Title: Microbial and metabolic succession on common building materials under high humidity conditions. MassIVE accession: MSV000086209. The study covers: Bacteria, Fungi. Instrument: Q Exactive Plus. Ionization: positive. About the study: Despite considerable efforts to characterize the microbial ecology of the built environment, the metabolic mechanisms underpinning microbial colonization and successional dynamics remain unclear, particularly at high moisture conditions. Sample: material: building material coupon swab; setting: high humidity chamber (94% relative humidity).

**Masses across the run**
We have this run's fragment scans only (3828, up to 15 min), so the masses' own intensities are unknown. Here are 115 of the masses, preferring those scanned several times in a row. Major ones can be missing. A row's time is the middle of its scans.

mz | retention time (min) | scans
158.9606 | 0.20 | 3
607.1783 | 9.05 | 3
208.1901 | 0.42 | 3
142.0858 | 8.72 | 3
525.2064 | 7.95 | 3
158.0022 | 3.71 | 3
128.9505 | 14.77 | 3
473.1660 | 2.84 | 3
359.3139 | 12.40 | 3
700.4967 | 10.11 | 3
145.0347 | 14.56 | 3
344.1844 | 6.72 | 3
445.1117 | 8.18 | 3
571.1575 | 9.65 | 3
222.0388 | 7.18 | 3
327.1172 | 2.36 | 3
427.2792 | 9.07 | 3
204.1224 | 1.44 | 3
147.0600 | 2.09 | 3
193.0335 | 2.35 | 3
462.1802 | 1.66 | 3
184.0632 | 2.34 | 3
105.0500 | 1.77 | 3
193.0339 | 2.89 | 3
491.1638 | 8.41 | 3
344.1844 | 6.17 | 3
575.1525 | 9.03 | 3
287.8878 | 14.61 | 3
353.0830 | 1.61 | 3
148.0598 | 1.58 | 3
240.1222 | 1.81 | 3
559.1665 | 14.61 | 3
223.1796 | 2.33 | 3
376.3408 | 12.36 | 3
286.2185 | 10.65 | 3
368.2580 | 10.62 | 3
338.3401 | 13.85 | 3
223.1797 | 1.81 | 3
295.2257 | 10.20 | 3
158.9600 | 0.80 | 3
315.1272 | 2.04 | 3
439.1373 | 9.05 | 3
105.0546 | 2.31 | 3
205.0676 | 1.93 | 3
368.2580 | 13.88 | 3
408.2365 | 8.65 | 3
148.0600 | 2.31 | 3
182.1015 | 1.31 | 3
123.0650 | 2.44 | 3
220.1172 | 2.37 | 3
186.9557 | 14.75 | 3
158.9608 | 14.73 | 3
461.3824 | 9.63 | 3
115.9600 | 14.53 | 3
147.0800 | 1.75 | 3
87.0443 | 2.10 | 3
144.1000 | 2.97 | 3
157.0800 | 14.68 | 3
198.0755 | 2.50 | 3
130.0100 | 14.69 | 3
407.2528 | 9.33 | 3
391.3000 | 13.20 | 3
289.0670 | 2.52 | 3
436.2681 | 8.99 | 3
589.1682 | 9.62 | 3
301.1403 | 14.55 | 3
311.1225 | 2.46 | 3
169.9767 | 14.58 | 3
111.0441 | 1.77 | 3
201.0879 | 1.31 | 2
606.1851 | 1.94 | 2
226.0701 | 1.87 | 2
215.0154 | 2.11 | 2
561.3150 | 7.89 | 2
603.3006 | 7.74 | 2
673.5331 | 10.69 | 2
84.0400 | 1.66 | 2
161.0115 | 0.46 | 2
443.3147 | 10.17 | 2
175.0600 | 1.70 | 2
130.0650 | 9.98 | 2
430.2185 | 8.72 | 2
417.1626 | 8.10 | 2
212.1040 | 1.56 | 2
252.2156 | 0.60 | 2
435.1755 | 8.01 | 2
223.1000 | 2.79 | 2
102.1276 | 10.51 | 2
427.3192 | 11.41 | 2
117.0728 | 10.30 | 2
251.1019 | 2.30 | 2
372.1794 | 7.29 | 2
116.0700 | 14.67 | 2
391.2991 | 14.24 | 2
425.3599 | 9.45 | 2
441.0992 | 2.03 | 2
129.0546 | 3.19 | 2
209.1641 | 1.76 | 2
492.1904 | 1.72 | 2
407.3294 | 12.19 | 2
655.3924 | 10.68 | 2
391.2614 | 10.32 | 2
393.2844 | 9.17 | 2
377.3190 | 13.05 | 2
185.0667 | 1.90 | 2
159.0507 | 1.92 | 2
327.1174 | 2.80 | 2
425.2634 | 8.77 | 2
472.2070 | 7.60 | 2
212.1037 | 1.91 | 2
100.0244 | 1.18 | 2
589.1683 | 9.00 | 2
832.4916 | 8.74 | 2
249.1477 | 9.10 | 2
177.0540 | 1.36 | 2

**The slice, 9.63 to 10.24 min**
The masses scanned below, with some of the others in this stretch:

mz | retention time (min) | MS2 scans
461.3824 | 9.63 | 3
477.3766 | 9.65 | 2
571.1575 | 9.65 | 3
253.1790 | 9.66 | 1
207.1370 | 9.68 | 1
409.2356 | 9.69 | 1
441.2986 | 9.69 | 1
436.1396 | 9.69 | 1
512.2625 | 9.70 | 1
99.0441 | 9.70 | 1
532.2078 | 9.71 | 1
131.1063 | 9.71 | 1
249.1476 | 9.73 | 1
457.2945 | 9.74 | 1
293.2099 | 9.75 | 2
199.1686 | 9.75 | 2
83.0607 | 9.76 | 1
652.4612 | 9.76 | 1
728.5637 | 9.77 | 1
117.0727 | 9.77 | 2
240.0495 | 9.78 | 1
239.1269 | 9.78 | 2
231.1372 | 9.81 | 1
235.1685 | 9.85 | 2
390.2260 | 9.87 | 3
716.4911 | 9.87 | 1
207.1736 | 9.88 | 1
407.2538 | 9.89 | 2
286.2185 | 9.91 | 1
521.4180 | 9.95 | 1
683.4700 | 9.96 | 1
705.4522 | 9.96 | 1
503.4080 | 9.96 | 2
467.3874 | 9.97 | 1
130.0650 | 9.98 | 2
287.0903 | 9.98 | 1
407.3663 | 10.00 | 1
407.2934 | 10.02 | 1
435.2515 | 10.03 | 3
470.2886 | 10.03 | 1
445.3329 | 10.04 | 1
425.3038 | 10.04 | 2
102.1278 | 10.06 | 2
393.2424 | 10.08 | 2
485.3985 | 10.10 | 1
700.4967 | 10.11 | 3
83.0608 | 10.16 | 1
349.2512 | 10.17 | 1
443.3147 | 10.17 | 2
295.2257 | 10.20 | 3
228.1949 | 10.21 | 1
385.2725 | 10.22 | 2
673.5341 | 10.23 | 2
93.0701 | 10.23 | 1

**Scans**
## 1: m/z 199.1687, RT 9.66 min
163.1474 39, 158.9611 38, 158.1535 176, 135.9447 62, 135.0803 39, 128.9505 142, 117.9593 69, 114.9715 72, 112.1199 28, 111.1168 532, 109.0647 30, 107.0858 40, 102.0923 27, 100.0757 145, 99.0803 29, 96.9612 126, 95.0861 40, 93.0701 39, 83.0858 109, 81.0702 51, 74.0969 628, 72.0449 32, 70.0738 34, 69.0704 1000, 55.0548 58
C12H23O2+; most likely C12H22O2 as [M+H]+. No structure assigned.
Fragment ions: 55.0548 = C4H7+ | 69.0704 = C5H9+ | 81.0702 = C6H9+ | 83.0858 = C6H11+ | 111.1168 = C8H15+

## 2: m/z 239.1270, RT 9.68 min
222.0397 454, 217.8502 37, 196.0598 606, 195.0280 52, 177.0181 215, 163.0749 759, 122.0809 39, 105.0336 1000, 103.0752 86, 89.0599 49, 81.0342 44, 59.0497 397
C13H19O4+; most likely C13H18O4 as [M+H]+. No structure assigned.
Fragment ions: 59.0497 = C3H7O+ | 81.0342 = C5H5O+ | 89.0599 = C4H9O2+ | 103.0752 = C5H11O2+ | 105.0336 = C7H5O+ | 163.0749 = C10H11O2+
Chance of each structure for C13H18O4 [M+H]+: 2-[2-(2-methoxyethoxy)ethoxy]-1-phenylethanone, COCCOCCOCC(=O)c1ccccc1, p=0.14 | 1-(2-hydroxypropoxy)propan-2-yl benzoate, CC(O)COCC(C)OC(=O)c1ccccc1, p=0.09 | something else, p=0.77

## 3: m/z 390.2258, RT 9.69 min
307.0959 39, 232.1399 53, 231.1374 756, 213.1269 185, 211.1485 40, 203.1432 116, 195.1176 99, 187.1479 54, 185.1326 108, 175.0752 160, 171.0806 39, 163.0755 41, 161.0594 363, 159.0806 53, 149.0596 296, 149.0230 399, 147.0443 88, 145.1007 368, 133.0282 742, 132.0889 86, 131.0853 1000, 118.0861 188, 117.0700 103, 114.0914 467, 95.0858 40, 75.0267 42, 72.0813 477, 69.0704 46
Composition C22H32NO5+; not identified further.
Fragment ions: 69.0704 = C5H9+ | 72.0813 = C4H10N+ | 95.0858 = C7H11+ | 114.0914 = C6H12NO+ | 117.0700 = C9H9+ | 118.0861 = C5H12NO2+ | 131.0853 = C10H11+ | 133.0282 = C8H5O2+ | 145.1007 = C11H13+ | 147.0443 = C9H7O2+ | 149.0230 = C8H5O3+ | 149.0596 = C9H9O2+ | 159.0806 = C11H11O+ | 161.0594 = C10H9O2+ | 163.0755 = C10H11O2+ | 175.0752 = C11H11O2+ | 185.1326 = C14H17+ | 187.1479 = C14H19+ | 195.1176 = C15H15+ | 203.1432 = C14H19O+ | 213.1269 = C15H17O+ | 231.1374 = C15H19O2+

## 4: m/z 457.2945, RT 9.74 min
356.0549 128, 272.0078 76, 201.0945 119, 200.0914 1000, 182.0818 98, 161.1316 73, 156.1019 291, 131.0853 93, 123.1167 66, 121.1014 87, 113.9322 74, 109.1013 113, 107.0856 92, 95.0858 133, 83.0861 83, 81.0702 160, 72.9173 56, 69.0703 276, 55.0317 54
Fragments with one fitting formula: 161.1316 C12H17+, 156.1019 C8H14NO2+, 131.0853 C10H11+, 123.1167 C9H15+, 121.1014 C9H13+, 109.1013 C8H13+, 107.0856 C8H11+, 95.0858 C7H11+, 83.0861 C6H11+, 81.0702 C6H9+, 69.0703 C5H9+. No confident formula. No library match.

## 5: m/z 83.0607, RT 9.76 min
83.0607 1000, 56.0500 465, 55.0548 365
C4H7N2+; most likely C4H6N2 as [M+H]+. No structure assigned.
Fragment ions: 56.0500 = C3H6N+ | 83.0607 = C4H7N2+ (precursor)
Chance of each structure for C4H6N2 [M+H]+: Fomepizole, Cc1cn[nH]c1, p=0.35 | 4-methylimidazole, Cc1cnc[nH]1, p=0.05 | N-methylpyrazole, Cn1cccn1, p=0.04 | 5-methyl-1H-pyrazole, Cc1ccn[nH]1, p=0.03 | 1-Methylimidazole, Cn1ccnc1, p=0.03 | something else, p=0.50

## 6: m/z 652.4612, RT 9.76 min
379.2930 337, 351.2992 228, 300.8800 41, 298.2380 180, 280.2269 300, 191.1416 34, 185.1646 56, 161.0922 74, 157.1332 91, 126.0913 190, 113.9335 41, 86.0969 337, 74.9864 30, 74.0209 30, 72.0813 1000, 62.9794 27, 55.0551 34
[M+H]+ of C34H61N5O7; a weak lead is emericellamide B, CCCCCCC(C)CC(C)C1OC(=O)C(C)NC(=O)C(C)NC(=O)C(CC(C)C)NC(=O)C(C(C)C)NC(=O)CNC(=O)C1C or something close to it.
Fragment ions: 72.0813 = C4H10N+ | 86.0969 = C5H12N+ | 126.0913 = C7H12NO+ | 157.1332 = C8H17N2O+ | 161.0922 = C6H13N2O3+ | 185.1646 = C10H21N2O+ | 280.2269 = C17H30NO2+ | 298.2380 = C17H32NO3+
Chance of each structure for C34H61N5O7 [M+H]+: emericellamide B, CCCCCCC(C)CC(C)C1OC(=O)C(C)NC(=O)C(C)NC(=O)C(CC(C)C)NC(=O)C(C(C)C)NC(=O)CNC(=O)C1C, p=0.34 | something else, p=0.66

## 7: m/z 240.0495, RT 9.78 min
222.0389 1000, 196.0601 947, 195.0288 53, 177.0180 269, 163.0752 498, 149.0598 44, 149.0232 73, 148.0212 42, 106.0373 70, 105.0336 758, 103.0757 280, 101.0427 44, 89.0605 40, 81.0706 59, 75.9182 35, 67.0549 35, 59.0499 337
Composition C10H10NO6+; not identified further.
Fragment ions: 105.0336 = C7H5O+ | 149.0232 = C8H5O3+ | 149.0598 = C9H9O2+ | 177.0180 = C9H5O4+ | 195.0288 = C9H7O5+ | 196.0601 = C9H10NO4+ | 222.0389 = C10H8NO5+

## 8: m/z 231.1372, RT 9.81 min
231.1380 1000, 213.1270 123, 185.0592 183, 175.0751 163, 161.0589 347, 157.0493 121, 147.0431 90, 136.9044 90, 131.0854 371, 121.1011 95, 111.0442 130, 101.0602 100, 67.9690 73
Composition C15H19O2+; not identified further.
Fragment ions: 101.0602 = C5H9O2+ | 111.0442 = C6H7O2+ | 121.1011 = C9H13+ | 131.0854 = C10H11+ | 147.0431 = C9H7O2+ | 161.0589 = C10H9O2+ | 175.0751 = C11H11O2+ | 213.1270 = C15H17O+ | 231.1380 = C15H19O2+ (precursor)

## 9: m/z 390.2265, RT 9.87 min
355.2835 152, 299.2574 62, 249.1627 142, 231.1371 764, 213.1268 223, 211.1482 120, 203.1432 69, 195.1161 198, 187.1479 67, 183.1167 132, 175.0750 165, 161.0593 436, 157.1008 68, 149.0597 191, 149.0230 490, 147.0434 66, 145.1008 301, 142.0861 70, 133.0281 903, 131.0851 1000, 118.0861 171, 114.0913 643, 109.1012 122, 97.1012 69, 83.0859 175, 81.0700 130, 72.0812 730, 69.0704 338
Composition C22H32NO5+; not identified further.
Fragment ions: 69.0704 = C5H9+ | 72.0812 = C4H10N+ | 81.0700 = C6H9+ | 83.0859 = C6H11+ | 97.1012 = C7H13+ | 109.1012 = C8H13+ | 114.0913 = C6H12NO+ | 118.0861 = C5H12NO2+ | 131.0851 = C10H11+ | 133.0281 = C8H5O2+ | 142.0861 = C7H12NO2+ | 145.1008 = C11H13+ | 147.0434 = C9H7O2+ | 149.0230 = C8H5O3+ | 149.0597 = C9H9O2+ | 157.1008 = C12H13+ | 161.0593 = C10H9O2+ | 175.0750 = C11H11O2+ | 183.1167 = C14H15+ | 187.1479 = C14H19+ | 195.1161 = C15H15+ | 203.1432 = C14H19O+ | 211.1482 = C16H19+ | 213.1268 = C15H17O+ | 231.1371 = C15H19O2+ | 249.1627 = C19H21+

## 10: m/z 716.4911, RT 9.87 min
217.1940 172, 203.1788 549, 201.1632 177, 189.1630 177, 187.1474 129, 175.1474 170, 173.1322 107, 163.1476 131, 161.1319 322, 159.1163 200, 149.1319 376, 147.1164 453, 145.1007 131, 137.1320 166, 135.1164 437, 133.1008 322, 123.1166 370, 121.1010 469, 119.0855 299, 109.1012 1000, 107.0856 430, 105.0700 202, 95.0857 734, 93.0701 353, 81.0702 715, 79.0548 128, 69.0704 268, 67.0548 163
Level 3: related to the [M+NH4]+ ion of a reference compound, CC(CCC(O)C(C)(C)O)C1CCC2(C)C3CCC4C(C)(C(=O)OC5OC(CO)C(O)C(O)C5O)C(O)CC(O)C45CC35CCC12C, with +C2H6 (+30.0470 Da). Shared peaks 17, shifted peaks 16. Ion C38H70NO11+, neutral C38H66O11. The formula is firmer than the structure.
Fragment ions: 67.0548 = C5H7+ | 69.0704 = C5H9+ | 79.0548 = C6H7+ | 81.0702 = C6H9+ | 93.0701 = C7H9+ | 95.0857 = C7H11+ | 105.0700 = C8H9+ | 107.0856 = C8H11+ | 109.1012 = C8H13+ | 119.0855 = C9H11+ | 121.1010 = C9H13+ | 123.1166 = C9H15+ | 133.1008 = C10H13+ | 135.1164 = C10H15+ | 137.1320 = C10H17+ | 145.1007 = C11H13+ | 147.1164 = C11H15+ | 149.1319 = C11H17+ | 159.1163 = C12H15+ | 161.1319 = C12H17+ | 163.1476 = C12H19+ | 173.1322 = C13H17+ | 175.1474 = C13H19+ | 187.1474 = C14H19+ | 189.1630 = C14H21+ | 201.1632 = C15H21+ | 203.1788 = C15H23+ | 217.1940 = C16H25+

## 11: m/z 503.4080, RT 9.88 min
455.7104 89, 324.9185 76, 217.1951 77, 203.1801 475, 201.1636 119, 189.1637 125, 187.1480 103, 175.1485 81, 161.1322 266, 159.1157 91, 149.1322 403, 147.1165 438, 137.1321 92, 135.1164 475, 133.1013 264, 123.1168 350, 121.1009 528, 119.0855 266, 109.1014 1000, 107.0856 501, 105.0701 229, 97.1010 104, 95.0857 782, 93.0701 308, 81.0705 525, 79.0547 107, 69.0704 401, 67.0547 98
Composition C32H55O4+; not identified further.
Fragment ions: 67.0547 = C5H7+ | 69.0704 = C5H9+ | 79.0547 = C6H7+ | 81.0705 = C6H9+ | 93.0701 = C7H9+ | 95.0857 = C7H11+ | 97.1010 = C7H13+ | 105.0701 = C8H9+ | 107.0856 = C8H11+ | 109.1014 = C8H13+ | 119.0855 = C9H11+ | 121.1009 = C9H13+ | 123.1168 = C9H15+ | 133.1013 = C10H13+ | 135.1164 = C10H15+ | 137.1321 = C10H17+ | 147.1165 = C11H15+ | 149.1322 = C11H17+ | 159.1157 = C12H15+ | 161.1322 = C12H17+ | 175.1485 = C13H19+ | 187.1480 = C14H19+ | 189.1637 = C14H21+ | 201.1636 = C15H21+ | 203.1801 = C15H23+ | 217.1951 = C16H25+

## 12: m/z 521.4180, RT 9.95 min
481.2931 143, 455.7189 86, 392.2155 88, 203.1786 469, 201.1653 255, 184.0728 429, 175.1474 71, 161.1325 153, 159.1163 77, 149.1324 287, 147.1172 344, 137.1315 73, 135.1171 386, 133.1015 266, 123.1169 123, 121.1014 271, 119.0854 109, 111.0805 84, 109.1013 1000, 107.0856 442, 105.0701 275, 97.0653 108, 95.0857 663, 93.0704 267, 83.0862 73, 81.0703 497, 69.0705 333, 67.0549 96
Formula only (level 4): C32H56O5, [M+H]+.
Fragment ions: 67.0549 = C5H7+ | 69.0705 = C5H9+ | 81.0703 = C6H9+ | 83.0862 = C6H11+ | 93.0704 = C7H9+ | 95.0857 = C7H11+ | 97.0653 = C6H9O+ | 105.0701 = C8H9+ | 107.0856 = C8H11+ | 109.1013 = C8H13+ | 111.0805 = C7H11O+ | 119.0854 = C9H11+ | 121.1014 = C9H13+ | 123.1169 = C9H15+ | 133.1015 = C10H13+ | 135.1171 = C10H15+ | 137.1315 = C10H17+ | 147.1172 = C11H15+ | 149.1324 = C11H17+ | 159.1163 = C12H15+ | 161.1325 = C12H17+ | 175.1474 = C13H19+ | 203.1786 = C15H23+

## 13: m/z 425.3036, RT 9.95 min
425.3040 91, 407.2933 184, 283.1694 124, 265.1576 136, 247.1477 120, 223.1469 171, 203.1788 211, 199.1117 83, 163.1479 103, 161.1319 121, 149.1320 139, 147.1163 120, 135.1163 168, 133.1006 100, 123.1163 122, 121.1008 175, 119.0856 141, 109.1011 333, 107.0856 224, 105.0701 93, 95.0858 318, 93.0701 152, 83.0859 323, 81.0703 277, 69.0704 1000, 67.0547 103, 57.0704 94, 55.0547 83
Composition C28H41O3+; not identified further.
Fragment ions: 55.0547 = C4H7+ | 57.0704 = C4H9+ | 67.0547 = C5H7+ | 69.0704 = C5H9+ | 81.0703 = C6H9+ | 83.0859 = C6H11+ | 93.0701 = C7H9+ | 95.0858 = C7H11+ | 105.0701 = C8H9+ | 107.0856 = C8H11+ | 109.1011 = C8H13+ | 119.0856 = C9H11+ | 121.1008 = C9H13+ | 123.1163 = C9H15+ | 133.1006 = C10H13+ | 135.1163 = C10H15+ | 147.1163 = C11H15+ | 149.1320 = C11H17+ | 161.1319 = C12H17+ | 163.1479 = C12H19+ | 199.1117 = C14H15O+ | 203.1788 = C15H23+ | 223.1469 = C17H19+ | 265.1576 = C19H21O+ | 283.1694 = C19H23O2+ | 407.2933 = C28H39O2+ | 425.3040 = C28H41O3+ (precursor)

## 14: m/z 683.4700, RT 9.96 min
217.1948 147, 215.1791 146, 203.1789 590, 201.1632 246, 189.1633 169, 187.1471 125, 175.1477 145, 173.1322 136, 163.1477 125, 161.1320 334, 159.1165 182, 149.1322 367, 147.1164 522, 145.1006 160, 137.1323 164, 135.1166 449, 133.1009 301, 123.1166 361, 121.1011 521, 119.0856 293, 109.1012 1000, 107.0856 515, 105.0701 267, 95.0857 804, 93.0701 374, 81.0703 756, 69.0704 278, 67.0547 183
Tentative composition C38H67O10+. This ion alone may not settle the call.
Fragment ions: 67.0547 = C5H7+ | 69.0704 = C5H9+ | 81.0703 = C6H9+ | 93.0701 = C7H9+ | 95.0857 = C7H11+ | 105.0701 = C8H9+ | 107.0856 = C8H11+ | 109.1012 = C8H13+ | 119.0856 = C9H11+ | 121.1011 = C9H13+ | 123.1166 = C9H15+ | 133.1009 = C10H13+ | 135.1166 = C10H15+ | 137.1323 = C10H17+ | 145.1006 = C11H13+ | 147.1164 = C11H15+ | 149.1322 = C11H17+ | 159.1165 = C12H15+ | 161.1320 = C12H17+ | 163.1477 = C12H19+ | 173.1322 = C13H17+ | 175.1477 = C13H19+ | 187.1471 = C14H19+ | 189.1633 = C14H21+ | 201.1632 = C15H21+ | 203.1789 = C15H23+ | 215.1791 = C16H23+ | 217.1948 = C16H25+

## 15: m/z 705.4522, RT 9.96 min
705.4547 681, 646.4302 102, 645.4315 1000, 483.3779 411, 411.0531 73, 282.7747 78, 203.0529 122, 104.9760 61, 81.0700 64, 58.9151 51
C38H66NaO10+; most likely C38H66O10 as [M+Na]+. No structure assigned. This ion alone may not settle the call.
Fragment ions: 81.0700 = C6H9+ | 203.0529 = C6H12NaO6+ | 645.4315 = C36H62NaO8+ | 705.4547 = C38H66NaO10+ (precursor)

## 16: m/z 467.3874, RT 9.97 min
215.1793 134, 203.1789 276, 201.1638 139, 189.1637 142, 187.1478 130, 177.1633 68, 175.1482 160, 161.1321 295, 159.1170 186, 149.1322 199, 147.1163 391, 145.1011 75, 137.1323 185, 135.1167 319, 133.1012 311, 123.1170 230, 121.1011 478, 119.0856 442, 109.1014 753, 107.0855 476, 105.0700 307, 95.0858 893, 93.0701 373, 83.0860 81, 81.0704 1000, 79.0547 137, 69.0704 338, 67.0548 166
Composition C32H51O2+; not identified further.
Fragment ions: 67.0548 = C5H7+ | 69.0704 = C5H9+ | 79.0547 = C6H7+ | 81.0704 = C6H9+ | 83.0860 = C6H11+ | 93.0701 = C7H9+ | 95.0858 = C7H11+ | 105.0700 = C8H9+ | 107.0855 = C8H11+ | 109.1014 = C8H13+ | 119.0856 = C9H11+ | 121.1011 = C9H13+ | 123.1170 = C9H15+ | 133.1012 = C10H13+ | 135.1167 = C10H15+ | 137.1323 = C10H17+ | 145.1011 = C11H13+ | 147.1163 = C11H15+ | 149.1322 = C11H17+ | 159.1170 = C12H15+ | 161.1321 = C12H17+ | 175.1482 = C13H19+ | 177.1633 = C13H21+ | 187.1478 = C14H19+ | 189.1637 = C14H21+ | 201.1638 = C15H21+ | 203.1789 = C15H23+ | 215.1793 = C16H23+

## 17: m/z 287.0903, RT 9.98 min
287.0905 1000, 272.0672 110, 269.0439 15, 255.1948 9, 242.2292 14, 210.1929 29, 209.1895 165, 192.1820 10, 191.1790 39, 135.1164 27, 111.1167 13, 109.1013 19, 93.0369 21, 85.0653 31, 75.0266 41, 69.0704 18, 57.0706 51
Fragments with one fitting formula: 135.1164 C10H15+, 109.1013 C8H13+, 85.0653 C5H9O+, 69.0704 C5H9+, 57.0706 C4H9+. No confident formula. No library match.

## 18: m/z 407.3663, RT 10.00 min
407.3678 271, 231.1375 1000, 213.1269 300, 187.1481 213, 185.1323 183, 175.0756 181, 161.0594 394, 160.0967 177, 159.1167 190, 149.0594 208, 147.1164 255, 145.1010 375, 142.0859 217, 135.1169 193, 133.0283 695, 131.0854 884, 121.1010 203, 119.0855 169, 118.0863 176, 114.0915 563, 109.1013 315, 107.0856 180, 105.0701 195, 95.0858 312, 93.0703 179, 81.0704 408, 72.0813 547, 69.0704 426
Fragments with one fitting formula: 160.0967 C7H14NO3+, 159.1167 C12H15+, 147.1164 C11H15+, 145.1010 C11H13+, 135.1169 C10H15+, 131.0854 C10H11+, 121.1010 C9H13+, 119.0855 C9H11+, 118.0863 C5H12NO2+, 114.0915 C6H12NO+, 109.1013 C8H13+, 107.0856 C8H11+, 105.0701 C8H9+, 95.0858 C7H11+, 93.0703 C7H9+, 81.0704 C6H9+, 72.0813 C4H10N+, 69.0704 C5H9+. No confident formula. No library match.

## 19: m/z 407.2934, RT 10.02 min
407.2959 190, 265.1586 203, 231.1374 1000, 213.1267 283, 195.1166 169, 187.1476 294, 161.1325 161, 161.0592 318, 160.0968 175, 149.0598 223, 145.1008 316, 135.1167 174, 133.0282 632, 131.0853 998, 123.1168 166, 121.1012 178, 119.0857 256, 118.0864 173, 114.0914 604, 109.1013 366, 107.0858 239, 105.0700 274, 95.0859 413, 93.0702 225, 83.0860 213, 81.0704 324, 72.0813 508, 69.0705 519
Tentative composition C28H39O2+. This ion alone may not settle the call.
Fragment ions: 69.0705 = C5H9+ | 81.0704 = C6H9+ | 83.0860 = C6H11+ | 93.0702 = C7H9+ | 95.0859 = C7H11+ | 105.0700 = C8H9+ | 107.0858 = C8H11+ | 109.1013 = C8H13+ | 119.0857 = C9H11+ | 121.1012 = C9H13+ | 123.1168 = C9H15+ | 131.0853 = C10H11+ | 133.0282 = C8H5O2+ | 135.1167 = C10H15+ | 145.1008 = C11H13+ | 149.0598 = C9H9O2+ | 161.0592 = C10H9O2+ | 161.1325 = C12H17+ | 187.1476 = C14H19+ | 195.1166 = C15H15+ | 213.1267 = C15H17O+ | 231.1374 = C15H19O2+ | 265.1586 = C19H21O+ | 407.2959 = C28H39O2+ (precursor)

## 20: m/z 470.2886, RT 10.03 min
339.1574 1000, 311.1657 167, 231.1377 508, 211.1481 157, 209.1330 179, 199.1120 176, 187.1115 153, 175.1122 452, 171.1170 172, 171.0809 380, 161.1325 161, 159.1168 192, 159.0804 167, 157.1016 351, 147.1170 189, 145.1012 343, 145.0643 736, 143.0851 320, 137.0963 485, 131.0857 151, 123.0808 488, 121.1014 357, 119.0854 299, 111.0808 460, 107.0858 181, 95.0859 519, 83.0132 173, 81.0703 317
C28H40NO5+; most likely C28H36O5 as [M+NH4]+. No structure assigned.
Fragment ions: 81.0703 = C6H9+ | 83.0132 = C4H3O2+ | 95.0859 = C7H11+ | 107.0858 = C8H11+ | 111.0808 = C7H11O+ | 119.0854 = C9H11+ | 121.1014 = C9H13+ | 123.0808 = C8H11O+ | 131.0857 = C10H11+ | 137.0963 = C9H13O+ | 143.0851 = C11H11+ | 145.0643 = C10H9O+ | 145.1012 = C11H13+ | 147.1170 = C11H15+ | 157.1016 = C12H13+ | 159.0804 = C11H11O+ | 159.1168 = C12H15+ | 161.1325 = C12H17+ | 171.0809 = C12H11O+ | 171.1170 = C13H15+ | 175.1122 = C12H15O+ | 187.1115 = C13H15O+ | 199.1120 = C14H15O+ | 209.1330 = C16H17+ | 211.1481 = C16H19+ | 231.1377 = C15H19O2+ | 339.1574 = C21H23O4+

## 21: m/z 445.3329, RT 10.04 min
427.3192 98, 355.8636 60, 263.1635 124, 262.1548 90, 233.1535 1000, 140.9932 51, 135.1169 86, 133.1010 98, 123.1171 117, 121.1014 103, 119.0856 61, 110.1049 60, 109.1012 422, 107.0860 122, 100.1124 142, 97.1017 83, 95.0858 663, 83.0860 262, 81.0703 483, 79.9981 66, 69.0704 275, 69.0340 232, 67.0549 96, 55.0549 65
Fragments with one fitting formula: 135.1169 C10H15+, 133.1010 C10H13+, 123.1171 C9H15+, 121.1014 C9H13+, 119.0856 C9H11+, 109.1012 C8H13+, 107.0860 C8H11+, 100.1124 C6H14N+, 97.1017 C7H13+, 95.0858 C7H11+, 83.0860 C6H11+, 81.0703 C6H9+, 69.0704 C5H9+, 69.0340 C4H5O+, 67.0549 C5H7+, 55.0549 C4H7+. No confident formula. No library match.

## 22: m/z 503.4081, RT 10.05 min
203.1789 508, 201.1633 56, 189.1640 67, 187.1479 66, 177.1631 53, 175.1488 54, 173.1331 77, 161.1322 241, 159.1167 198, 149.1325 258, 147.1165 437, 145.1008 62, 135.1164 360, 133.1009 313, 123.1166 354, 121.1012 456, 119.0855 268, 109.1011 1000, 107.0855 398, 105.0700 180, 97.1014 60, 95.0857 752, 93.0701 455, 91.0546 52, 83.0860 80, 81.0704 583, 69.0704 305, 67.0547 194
Comes out with scan 12, and the two masses fit one molecule, C32H56O5, as [M+H]+ there and [M+H-H2O]+ here. So this ion is probably C32H55O4+.
Fragment ions: 67.0547 = C5H7+ | 69.0704 = C5H9+ | 81.0704 = C6H9+ | 83.0860 = C6H11+ | 91.0546 = C7H7+ | 93.0701 = C7H9+ | 95.0857 = C7H11+ | 97.1014 = C7H13+ | 105.0700 = C8H9+ | 107.0855 = C8H11+ | 109.1011 = C8H13+ | 119.0855 = C9H11+ | 121.1012 = C9H13+ | 123.1166 = C9H15+ | 133.1009 = C10H13+ | 135.1164 = C10H15+ | 145.1008 = C11H13+ | 147.1165 = C11H15+ | 149.1325 = C11H17+ | 159.1167 = C12H15+ | 161.1322 = C12H17+ | 173.1331 = C13H17+ | 175.1488 = C13H19+ | 177.1631 = C13H21+ | 187.1479 = C14H19+ | 189.1640 = C14H21+ | 201.1633 = C15H21+ | 203.1789 = C15H23+

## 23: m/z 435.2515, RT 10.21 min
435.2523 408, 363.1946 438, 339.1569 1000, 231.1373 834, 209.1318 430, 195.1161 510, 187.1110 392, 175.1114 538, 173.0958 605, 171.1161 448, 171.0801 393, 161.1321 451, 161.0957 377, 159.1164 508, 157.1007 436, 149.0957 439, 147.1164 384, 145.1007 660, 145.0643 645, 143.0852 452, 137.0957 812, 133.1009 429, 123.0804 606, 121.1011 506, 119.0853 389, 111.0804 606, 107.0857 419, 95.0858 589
Composition C28H35O4+; not identified further.
Fragment ions: 95.0858 = C7H11+ | 107.0857 = C8H11+ | 111.0804 = C7H11O+ | 119.0853 = C9H11+ | 121.1011 = C9H13+ | 123.0804 = C8H11O+ | 133.1009 = C10H13+ | 137.0957 = C9H13O+ | 143.0852 = C11H11+ | 145.0643 = C10H9O+ | 145.1007 = C11H13+ | 147.1164 = C11H15+ | 149.0957 = C10H13O+ | 157.1007 = C12H13+ | 159.1164 = C12H15+ | 161.0957 = C11H13O+ | 161.1321 = C12H17+ | 171.0801 = C12H11O+ | 171.1161 = C13H15+ | 173.0958 = C12H13O+ | 175.1114 = C12H15O+ | 187.1110 = C13H15O+ | 195.1161 = C15H15+ | 209.1318 = C16H17+ | 231.1373 = C15H19O2+ | 363.1946 = C24H27O3+ | 435.2523 = C28H35O4+ (precursor)

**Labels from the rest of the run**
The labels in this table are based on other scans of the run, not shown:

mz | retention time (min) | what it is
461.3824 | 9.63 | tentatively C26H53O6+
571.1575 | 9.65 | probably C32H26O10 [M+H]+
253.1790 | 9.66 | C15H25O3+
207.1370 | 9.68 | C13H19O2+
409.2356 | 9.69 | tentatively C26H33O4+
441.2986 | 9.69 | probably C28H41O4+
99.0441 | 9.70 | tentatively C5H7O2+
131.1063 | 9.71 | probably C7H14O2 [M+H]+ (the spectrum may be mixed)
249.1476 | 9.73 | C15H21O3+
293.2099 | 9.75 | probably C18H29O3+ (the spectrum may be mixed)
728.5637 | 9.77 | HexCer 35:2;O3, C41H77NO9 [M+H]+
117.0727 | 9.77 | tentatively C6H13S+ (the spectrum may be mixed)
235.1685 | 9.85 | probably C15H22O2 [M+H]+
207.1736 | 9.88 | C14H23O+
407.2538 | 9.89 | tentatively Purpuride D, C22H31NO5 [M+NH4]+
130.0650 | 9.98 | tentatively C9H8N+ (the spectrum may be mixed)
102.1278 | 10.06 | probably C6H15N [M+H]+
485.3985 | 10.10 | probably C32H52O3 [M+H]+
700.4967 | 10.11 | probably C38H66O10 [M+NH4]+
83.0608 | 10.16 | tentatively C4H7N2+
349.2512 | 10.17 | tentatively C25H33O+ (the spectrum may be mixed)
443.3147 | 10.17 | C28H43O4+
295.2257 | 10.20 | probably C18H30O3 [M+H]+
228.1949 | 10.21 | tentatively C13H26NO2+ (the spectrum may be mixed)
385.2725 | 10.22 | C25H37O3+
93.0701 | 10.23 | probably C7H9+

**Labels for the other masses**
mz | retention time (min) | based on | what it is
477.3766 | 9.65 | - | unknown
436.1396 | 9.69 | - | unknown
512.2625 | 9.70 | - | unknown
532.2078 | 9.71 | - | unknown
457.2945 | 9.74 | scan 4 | unknown
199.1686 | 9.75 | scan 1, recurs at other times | probably C12H22O2 [M+H]+ (perhaps background, or a peak's tail)
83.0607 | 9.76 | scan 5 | probably C4H6N2 [M+H]+
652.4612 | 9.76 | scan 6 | tentatively emericellamide B or an isomer, C34H61N5O7 [M+H]+
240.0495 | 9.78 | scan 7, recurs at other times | C10H10NO6+ (perhaps background, or a peak's tail)
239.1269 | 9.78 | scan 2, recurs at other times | probably C13H18O4 [M+H]+ (perhaps background, or a peak's tail)
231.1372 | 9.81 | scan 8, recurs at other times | C15H19O2+ (perhaps background, or a peak's tail)
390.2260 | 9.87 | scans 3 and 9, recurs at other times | C22H32NO5+ (perhaps background, or a peak's tail)
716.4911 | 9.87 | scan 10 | probably C38H66O11 [M+NH4]+
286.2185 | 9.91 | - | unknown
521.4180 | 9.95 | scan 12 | probably C32H56O5 [M+H]+
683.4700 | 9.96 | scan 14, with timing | probably [M+H]+ of the molecule that gives 705.4522 (C38H66O10)
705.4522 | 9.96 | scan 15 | probably C38H66O10 [M+Na]+
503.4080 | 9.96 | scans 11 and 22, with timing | probably [M+H-H2O]+ of the molecule that gives 521.4180 (C32H56O5)
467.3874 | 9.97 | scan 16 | C32H51O2+
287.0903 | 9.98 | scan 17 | unknown
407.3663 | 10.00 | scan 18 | unknown
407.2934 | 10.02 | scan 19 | tentatively C28H39O2+
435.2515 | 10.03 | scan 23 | C28H35O4+
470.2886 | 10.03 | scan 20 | probably C28H36O5 [M+NH4]+
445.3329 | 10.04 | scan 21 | unknown
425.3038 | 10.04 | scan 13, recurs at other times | C28H41O3+ (perhaps background, or a peak's tail)
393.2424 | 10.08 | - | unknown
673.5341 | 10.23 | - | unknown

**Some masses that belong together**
- At 9.95 min, 2 masses probably come from one molecule, C32H56O5: 521.4180 [M+H]+ and 503.4080 [M+H-H2O]+.
- At 9.96 min, 2 masses probably come from one molecule, C38H66O10: 705.4522 [M+Na]+ and 683.4700 [M+H]+.